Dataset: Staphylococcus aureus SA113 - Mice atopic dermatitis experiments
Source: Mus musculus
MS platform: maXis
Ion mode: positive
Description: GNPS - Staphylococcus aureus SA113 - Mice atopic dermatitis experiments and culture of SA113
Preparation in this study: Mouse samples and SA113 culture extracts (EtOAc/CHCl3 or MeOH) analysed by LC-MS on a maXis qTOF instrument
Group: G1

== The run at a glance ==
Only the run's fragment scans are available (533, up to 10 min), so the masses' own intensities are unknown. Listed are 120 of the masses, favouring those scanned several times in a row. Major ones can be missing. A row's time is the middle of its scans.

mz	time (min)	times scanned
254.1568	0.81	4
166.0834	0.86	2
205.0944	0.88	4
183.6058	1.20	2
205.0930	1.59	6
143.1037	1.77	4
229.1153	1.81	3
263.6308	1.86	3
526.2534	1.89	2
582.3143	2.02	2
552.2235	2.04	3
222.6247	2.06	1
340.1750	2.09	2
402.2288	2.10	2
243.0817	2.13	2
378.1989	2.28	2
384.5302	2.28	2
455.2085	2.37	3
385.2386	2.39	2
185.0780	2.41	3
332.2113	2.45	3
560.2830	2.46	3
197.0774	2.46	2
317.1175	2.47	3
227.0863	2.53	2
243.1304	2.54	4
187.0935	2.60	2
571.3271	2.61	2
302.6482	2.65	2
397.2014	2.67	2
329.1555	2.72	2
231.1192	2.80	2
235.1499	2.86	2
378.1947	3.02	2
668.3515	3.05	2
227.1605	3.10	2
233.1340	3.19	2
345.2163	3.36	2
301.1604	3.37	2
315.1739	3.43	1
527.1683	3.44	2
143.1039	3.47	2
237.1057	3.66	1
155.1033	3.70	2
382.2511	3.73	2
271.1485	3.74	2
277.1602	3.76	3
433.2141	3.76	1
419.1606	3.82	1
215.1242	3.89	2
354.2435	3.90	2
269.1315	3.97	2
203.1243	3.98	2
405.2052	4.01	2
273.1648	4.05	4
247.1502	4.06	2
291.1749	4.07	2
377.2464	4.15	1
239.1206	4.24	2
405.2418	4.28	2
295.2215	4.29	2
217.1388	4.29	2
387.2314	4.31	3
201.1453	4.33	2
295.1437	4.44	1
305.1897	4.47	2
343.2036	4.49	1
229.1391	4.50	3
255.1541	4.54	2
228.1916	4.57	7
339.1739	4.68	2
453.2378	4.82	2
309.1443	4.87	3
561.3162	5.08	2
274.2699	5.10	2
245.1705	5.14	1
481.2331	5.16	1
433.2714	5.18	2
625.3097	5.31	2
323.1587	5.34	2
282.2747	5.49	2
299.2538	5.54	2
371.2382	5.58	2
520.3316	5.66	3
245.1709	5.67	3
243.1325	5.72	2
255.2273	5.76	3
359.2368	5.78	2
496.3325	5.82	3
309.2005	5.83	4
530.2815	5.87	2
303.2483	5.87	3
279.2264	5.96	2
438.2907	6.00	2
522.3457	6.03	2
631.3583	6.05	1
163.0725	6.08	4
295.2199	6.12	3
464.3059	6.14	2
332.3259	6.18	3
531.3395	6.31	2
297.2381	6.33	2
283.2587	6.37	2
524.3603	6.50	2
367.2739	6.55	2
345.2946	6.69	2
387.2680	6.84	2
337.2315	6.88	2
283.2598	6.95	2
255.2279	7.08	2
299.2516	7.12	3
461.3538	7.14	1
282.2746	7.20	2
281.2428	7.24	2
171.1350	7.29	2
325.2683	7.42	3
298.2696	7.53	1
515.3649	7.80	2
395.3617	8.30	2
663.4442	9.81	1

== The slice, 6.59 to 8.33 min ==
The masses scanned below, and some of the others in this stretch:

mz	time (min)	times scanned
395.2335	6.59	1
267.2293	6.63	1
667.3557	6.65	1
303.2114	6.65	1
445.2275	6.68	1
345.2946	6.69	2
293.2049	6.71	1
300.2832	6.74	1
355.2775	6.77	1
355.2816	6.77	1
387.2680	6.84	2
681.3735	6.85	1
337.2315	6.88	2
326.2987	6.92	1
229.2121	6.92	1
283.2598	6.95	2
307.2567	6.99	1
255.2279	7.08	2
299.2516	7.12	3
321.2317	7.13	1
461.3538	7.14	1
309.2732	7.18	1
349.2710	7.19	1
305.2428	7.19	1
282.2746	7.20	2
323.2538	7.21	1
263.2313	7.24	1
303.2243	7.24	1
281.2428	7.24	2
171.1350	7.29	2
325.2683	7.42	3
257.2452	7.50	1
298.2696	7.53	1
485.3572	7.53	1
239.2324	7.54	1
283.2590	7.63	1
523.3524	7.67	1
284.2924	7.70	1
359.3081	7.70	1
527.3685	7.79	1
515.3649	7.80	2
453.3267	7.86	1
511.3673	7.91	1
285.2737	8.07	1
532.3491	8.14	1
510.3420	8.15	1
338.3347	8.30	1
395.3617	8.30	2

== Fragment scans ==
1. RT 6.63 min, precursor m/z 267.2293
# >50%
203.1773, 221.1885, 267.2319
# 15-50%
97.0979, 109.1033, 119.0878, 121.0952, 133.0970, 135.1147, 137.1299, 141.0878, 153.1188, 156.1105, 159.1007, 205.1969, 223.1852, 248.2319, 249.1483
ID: Tentative composition C17H31O2+. Much of the strong signal is not assigned to this ion.

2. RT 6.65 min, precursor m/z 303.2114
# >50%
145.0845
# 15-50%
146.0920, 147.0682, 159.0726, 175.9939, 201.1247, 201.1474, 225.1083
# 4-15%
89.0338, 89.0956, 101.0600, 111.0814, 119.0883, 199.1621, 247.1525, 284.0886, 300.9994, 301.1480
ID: Mass differences fit C4H8 to 247.1525. Fragments with one fitting formula: 89.0956 C5H13O+. Formula: undetermined. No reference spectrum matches.

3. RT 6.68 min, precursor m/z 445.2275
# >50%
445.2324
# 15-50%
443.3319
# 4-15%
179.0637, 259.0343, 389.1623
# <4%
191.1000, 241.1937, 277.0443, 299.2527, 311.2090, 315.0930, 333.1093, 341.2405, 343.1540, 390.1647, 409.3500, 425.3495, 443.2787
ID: Tentative composition C20H39NaO7P+. Another ion of the same compound would help confirm this.

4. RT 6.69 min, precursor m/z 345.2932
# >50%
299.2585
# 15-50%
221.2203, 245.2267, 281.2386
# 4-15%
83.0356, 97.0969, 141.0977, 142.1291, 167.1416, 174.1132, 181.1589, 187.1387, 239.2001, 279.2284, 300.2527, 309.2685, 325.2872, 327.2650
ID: Formula: undetermined. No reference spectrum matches.

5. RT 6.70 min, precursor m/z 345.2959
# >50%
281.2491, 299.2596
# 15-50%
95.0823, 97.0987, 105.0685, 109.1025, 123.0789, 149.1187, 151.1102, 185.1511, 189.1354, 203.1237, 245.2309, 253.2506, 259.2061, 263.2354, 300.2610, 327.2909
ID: Tentative composition C20H41O4+. Much of the strong signal is not assigned to this ion.

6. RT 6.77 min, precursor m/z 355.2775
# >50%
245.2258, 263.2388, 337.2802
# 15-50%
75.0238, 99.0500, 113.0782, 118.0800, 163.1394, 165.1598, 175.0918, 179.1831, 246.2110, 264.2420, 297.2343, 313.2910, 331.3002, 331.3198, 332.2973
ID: Tentative composition C19H40NaO4+. Another ion of the same compound would help confirm this.

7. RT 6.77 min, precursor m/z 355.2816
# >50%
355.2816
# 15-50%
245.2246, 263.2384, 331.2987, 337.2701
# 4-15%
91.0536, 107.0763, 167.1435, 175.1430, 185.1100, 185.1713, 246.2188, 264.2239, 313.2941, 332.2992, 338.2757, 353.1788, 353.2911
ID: A weak lead: MG 18:2, C21H38O4, [M+H]+.

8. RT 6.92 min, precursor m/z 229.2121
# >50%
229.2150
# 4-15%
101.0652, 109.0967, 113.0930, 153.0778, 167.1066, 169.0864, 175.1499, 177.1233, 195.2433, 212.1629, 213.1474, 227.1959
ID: Ion formula C14H29O2+; adduct and structure open. A better scan would help confirm this.

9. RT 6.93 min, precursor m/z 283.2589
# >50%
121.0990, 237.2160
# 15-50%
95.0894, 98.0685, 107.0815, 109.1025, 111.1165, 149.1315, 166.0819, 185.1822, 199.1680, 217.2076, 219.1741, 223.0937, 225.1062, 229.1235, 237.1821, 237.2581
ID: Formula: undetermined. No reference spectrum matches.

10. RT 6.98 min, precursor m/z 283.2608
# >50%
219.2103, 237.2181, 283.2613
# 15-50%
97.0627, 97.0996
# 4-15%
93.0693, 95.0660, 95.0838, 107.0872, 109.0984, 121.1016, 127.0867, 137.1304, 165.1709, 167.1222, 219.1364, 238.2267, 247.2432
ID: Ion formula C18H35O2+; adduct and structure open. Another ion of the same compound would help confirm this.

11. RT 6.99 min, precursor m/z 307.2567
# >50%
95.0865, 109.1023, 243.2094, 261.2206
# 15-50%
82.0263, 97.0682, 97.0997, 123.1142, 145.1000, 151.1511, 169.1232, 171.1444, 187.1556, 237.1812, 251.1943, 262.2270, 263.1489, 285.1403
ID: Fragments with one fitting formula: 95.0865 C7H11+. Formula: undetermined. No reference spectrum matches.

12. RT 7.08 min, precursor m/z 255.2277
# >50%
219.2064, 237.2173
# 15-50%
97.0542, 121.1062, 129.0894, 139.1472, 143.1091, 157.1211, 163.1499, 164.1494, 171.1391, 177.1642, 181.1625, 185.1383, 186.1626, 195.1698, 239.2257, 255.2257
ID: Formula: undetermined. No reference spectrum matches.

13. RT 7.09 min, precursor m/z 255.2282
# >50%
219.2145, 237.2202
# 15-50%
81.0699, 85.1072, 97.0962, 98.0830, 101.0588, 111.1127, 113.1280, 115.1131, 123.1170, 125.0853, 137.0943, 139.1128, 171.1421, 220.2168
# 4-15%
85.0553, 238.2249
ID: Tentative composition C16H31O2+. Much of the strong signal is not assigned to this ion.

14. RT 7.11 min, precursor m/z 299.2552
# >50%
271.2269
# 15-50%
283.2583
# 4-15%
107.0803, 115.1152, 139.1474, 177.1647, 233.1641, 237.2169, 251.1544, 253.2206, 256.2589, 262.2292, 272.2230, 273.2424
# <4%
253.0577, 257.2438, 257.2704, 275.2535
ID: Tentative composition C18H35O3+. Estimated probability 0.55.
Peak assignments:
- 273.2424: C16H33O3+ (C2H2 lost)
- 271.2269: C16H31O3+ (C2H4 lost)
- 139.1474: C10H19+

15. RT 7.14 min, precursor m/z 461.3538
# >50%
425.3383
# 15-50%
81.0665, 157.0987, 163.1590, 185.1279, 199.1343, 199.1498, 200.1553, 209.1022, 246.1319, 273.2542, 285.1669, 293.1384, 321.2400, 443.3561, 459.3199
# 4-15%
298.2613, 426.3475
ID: Mass differences fit 2 H2O to 425.3383. Tentative formulas, best first: C24H49N2O6+, score 0.10. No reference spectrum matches.

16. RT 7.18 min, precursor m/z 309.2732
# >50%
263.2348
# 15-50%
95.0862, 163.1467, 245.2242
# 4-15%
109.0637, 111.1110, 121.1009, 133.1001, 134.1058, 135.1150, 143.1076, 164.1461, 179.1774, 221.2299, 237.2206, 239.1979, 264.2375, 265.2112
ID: A weak lead: FA 18:2 ethyl ester, C20H36O2, [M+H]+. A better scan would help confirm this. Estimated probability 0.69.
Peak assignments:
- 263.2348: C18H31O+ (C2H6O lost)
- 237.2206: C16H29O+ (C4H8O lost)
- 143.1076: C8H15O2+
- 133.1001: C10H13+
- 121.1009: C9H13+
- 109.0637: C7H9O+
- 95.0862: C7H11+

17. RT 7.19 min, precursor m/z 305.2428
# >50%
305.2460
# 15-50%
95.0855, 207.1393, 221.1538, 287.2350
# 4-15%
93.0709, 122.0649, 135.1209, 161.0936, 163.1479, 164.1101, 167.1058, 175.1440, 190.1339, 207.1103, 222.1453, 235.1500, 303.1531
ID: Tentative composition C20H33O2+.

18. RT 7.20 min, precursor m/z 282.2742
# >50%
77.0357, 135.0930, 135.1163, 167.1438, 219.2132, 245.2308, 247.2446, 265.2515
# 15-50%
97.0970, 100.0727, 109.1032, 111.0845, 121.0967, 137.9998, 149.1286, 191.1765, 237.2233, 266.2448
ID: Ion formula C18H36NO+; adduct and structure open. A better scan would help confirm this.

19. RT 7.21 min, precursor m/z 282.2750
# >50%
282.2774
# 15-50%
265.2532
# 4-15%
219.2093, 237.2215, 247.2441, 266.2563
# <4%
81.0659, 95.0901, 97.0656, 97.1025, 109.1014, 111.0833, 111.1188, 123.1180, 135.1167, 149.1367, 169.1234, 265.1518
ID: Tentative composition C18H36NO+. Estimated probability 0.68.
Peak assignments:
- 282.2774: precursor
- 265.2532: C18H33O+ (NH3 lost)
- 247.2441: C18H31+ (H2O + NH3 lost)
- 237.2215: C16H29O+ (C2H7N lost)
- 219.2093: C16H27+
- 135.1167: C10H15+
- 123.1180: C9H15+
- 109.1014: C8H13+
- 97.1025: C7H13+
- 97.0656: C6H9O+

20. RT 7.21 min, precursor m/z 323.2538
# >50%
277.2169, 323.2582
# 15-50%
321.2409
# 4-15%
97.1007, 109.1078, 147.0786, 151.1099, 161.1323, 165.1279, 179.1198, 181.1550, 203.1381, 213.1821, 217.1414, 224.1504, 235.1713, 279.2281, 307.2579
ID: Tentative composition C20H35O3+. Estimated probability 0.55.
Peak assignments:
- 323.2582: precursor
- 277.2169: C18H29O2+ (C2H6O lost)
- 235.1713: C15H23O2+ (C5H12O lost)
- 165.1279: C11H17O+
- 161.1323: C12H17+
- 97.1007: C7H13+

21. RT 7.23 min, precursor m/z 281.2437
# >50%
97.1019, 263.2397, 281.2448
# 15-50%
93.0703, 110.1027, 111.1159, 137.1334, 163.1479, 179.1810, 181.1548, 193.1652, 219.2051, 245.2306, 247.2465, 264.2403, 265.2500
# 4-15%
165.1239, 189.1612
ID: Fragments with one fitting formula: 111.1159 C8H15+. Tentative formulas, best first: C18H33O2+, score 0.28. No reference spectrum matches.

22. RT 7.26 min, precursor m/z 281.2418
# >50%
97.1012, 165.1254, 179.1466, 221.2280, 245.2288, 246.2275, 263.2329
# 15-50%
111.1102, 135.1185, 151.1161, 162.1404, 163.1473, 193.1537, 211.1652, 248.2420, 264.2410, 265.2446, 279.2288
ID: Mass differences fit H2O to 263.2329. Formula: undetermined. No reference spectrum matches.

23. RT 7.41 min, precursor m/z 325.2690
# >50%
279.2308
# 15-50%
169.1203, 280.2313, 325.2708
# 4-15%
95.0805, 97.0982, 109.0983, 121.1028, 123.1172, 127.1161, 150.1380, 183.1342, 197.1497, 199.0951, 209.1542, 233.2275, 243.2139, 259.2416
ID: Mass differences fit C2H6O to 279.2308. Fragments with one fitting formula: 121.1028 C9H13+. Tentative formulas, best first: C20H37O3+, score 0.15. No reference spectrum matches.

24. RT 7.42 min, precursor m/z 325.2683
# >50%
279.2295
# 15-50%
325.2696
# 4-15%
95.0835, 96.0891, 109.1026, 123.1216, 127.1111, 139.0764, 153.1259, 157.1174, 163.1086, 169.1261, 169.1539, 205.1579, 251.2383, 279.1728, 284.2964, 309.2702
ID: Mass differences fit C2H6O to 279.2295. Fragments with one fitting formula: 109.1026 C8H13+. Formula: undetermined. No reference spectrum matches.

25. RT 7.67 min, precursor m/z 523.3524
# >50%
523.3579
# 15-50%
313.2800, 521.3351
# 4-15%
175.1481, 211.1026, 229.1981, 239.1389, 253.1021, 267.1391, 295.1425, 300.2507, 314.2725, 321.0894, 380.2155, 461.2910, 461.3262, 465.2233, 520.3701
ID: Tentative composition C28H52NaO7+. Another ion of the same compound would help confirm this.

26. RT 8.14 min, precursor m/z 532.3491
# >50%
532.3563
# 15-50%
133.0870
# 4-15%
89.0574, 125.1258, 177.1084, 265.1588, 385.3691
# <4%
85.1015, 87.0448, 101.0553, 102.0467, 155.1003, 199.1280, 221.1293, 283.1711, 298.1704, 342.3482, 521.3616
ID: Fragments with one fitting formula: 87.0448 C4H7O2+, 85.1015 C6H13+. Formula: undetermined. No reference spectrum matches.

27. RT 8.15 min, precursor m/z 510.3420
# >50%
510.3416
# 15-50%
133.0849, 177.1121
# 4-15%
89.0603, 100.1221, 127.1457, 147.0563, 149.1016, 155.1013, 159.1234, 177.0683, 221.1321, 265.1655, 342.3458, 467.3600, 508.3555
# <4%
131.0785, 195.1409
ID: Fragments with one fitting formula: 89.0603 C4H9O2+. Formula: undetermined. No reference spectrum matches.

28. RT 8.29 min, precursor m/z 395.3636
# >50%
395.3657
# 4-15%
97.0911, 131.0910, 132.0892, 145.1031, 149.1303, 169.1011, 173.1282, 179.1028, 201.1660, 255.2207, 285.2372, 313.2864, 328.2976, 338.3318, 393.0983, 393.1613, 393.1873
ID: Tentative composition C29H47+. This spectrum alone may not be enough to confirm it.

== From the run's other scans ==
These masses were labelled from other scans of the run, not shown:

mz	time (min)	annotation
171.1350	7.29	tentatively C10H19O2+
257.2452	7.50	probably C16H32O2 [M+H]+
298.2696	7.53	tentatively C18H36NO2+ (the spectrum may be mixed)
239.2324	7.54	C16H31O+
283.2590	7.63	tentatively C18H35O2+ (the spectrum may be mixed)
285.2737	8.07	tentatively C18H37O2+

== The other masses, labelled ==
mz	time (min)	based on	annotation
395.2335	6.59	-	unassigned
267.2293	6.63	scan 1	tentatively C17H31O2+ (the spectrum may be mixed)
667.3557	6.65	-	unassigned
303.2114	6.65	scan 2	unassigned
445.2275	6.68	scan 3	tentatively C20H39NaO7P+
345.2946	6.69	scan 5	tentatively C20H41O4+ (the spectrum may be mixed)
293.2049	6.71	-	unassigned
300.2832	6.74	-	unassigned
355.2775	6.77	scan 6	tentatively C19H40NaO4+
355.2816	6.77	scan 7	tentatively MG 18:2, C21H38O4 [M+H]+
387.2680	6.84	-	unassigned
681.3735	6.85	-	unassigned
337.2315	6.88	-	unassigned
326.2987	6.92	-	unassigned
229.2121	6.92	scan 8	probably C14H29O2+
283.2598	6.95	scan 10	probably C18H35O2+
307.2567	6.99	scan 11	unassigned
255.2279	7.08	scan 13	tentatively C16H31O2+ (the spectrum may be mixed)
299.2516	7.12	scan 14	tentatively C18H35O3+
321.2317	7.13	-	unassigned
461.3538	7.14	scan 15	unassigned
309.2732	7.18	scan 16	tentatively FA 18:2 ethyl ester, C20H36O2 [M+H]+
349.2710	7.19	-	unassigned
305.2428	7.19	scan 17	tentatively C20H33O2+
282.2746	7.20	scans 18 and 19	probably C18H36NO+
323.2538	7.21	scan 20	tentatively C20H35O3+
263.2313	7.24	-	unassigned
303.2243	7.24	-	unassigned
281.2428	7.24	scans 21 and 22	unassigned
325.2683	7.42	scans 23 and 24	unassigned
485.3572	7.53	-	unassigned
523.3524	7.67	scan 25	tentatively C28H52NaO7+
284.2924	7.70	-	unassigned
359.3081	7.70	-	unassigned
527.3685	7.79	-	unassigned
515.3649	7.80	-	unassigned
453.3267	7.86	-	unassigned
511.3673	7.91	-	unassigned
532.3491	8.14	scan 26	unassigned
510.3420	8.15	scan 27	unassigned
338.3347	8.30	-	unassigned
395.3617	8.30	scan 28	tentatively C29H47+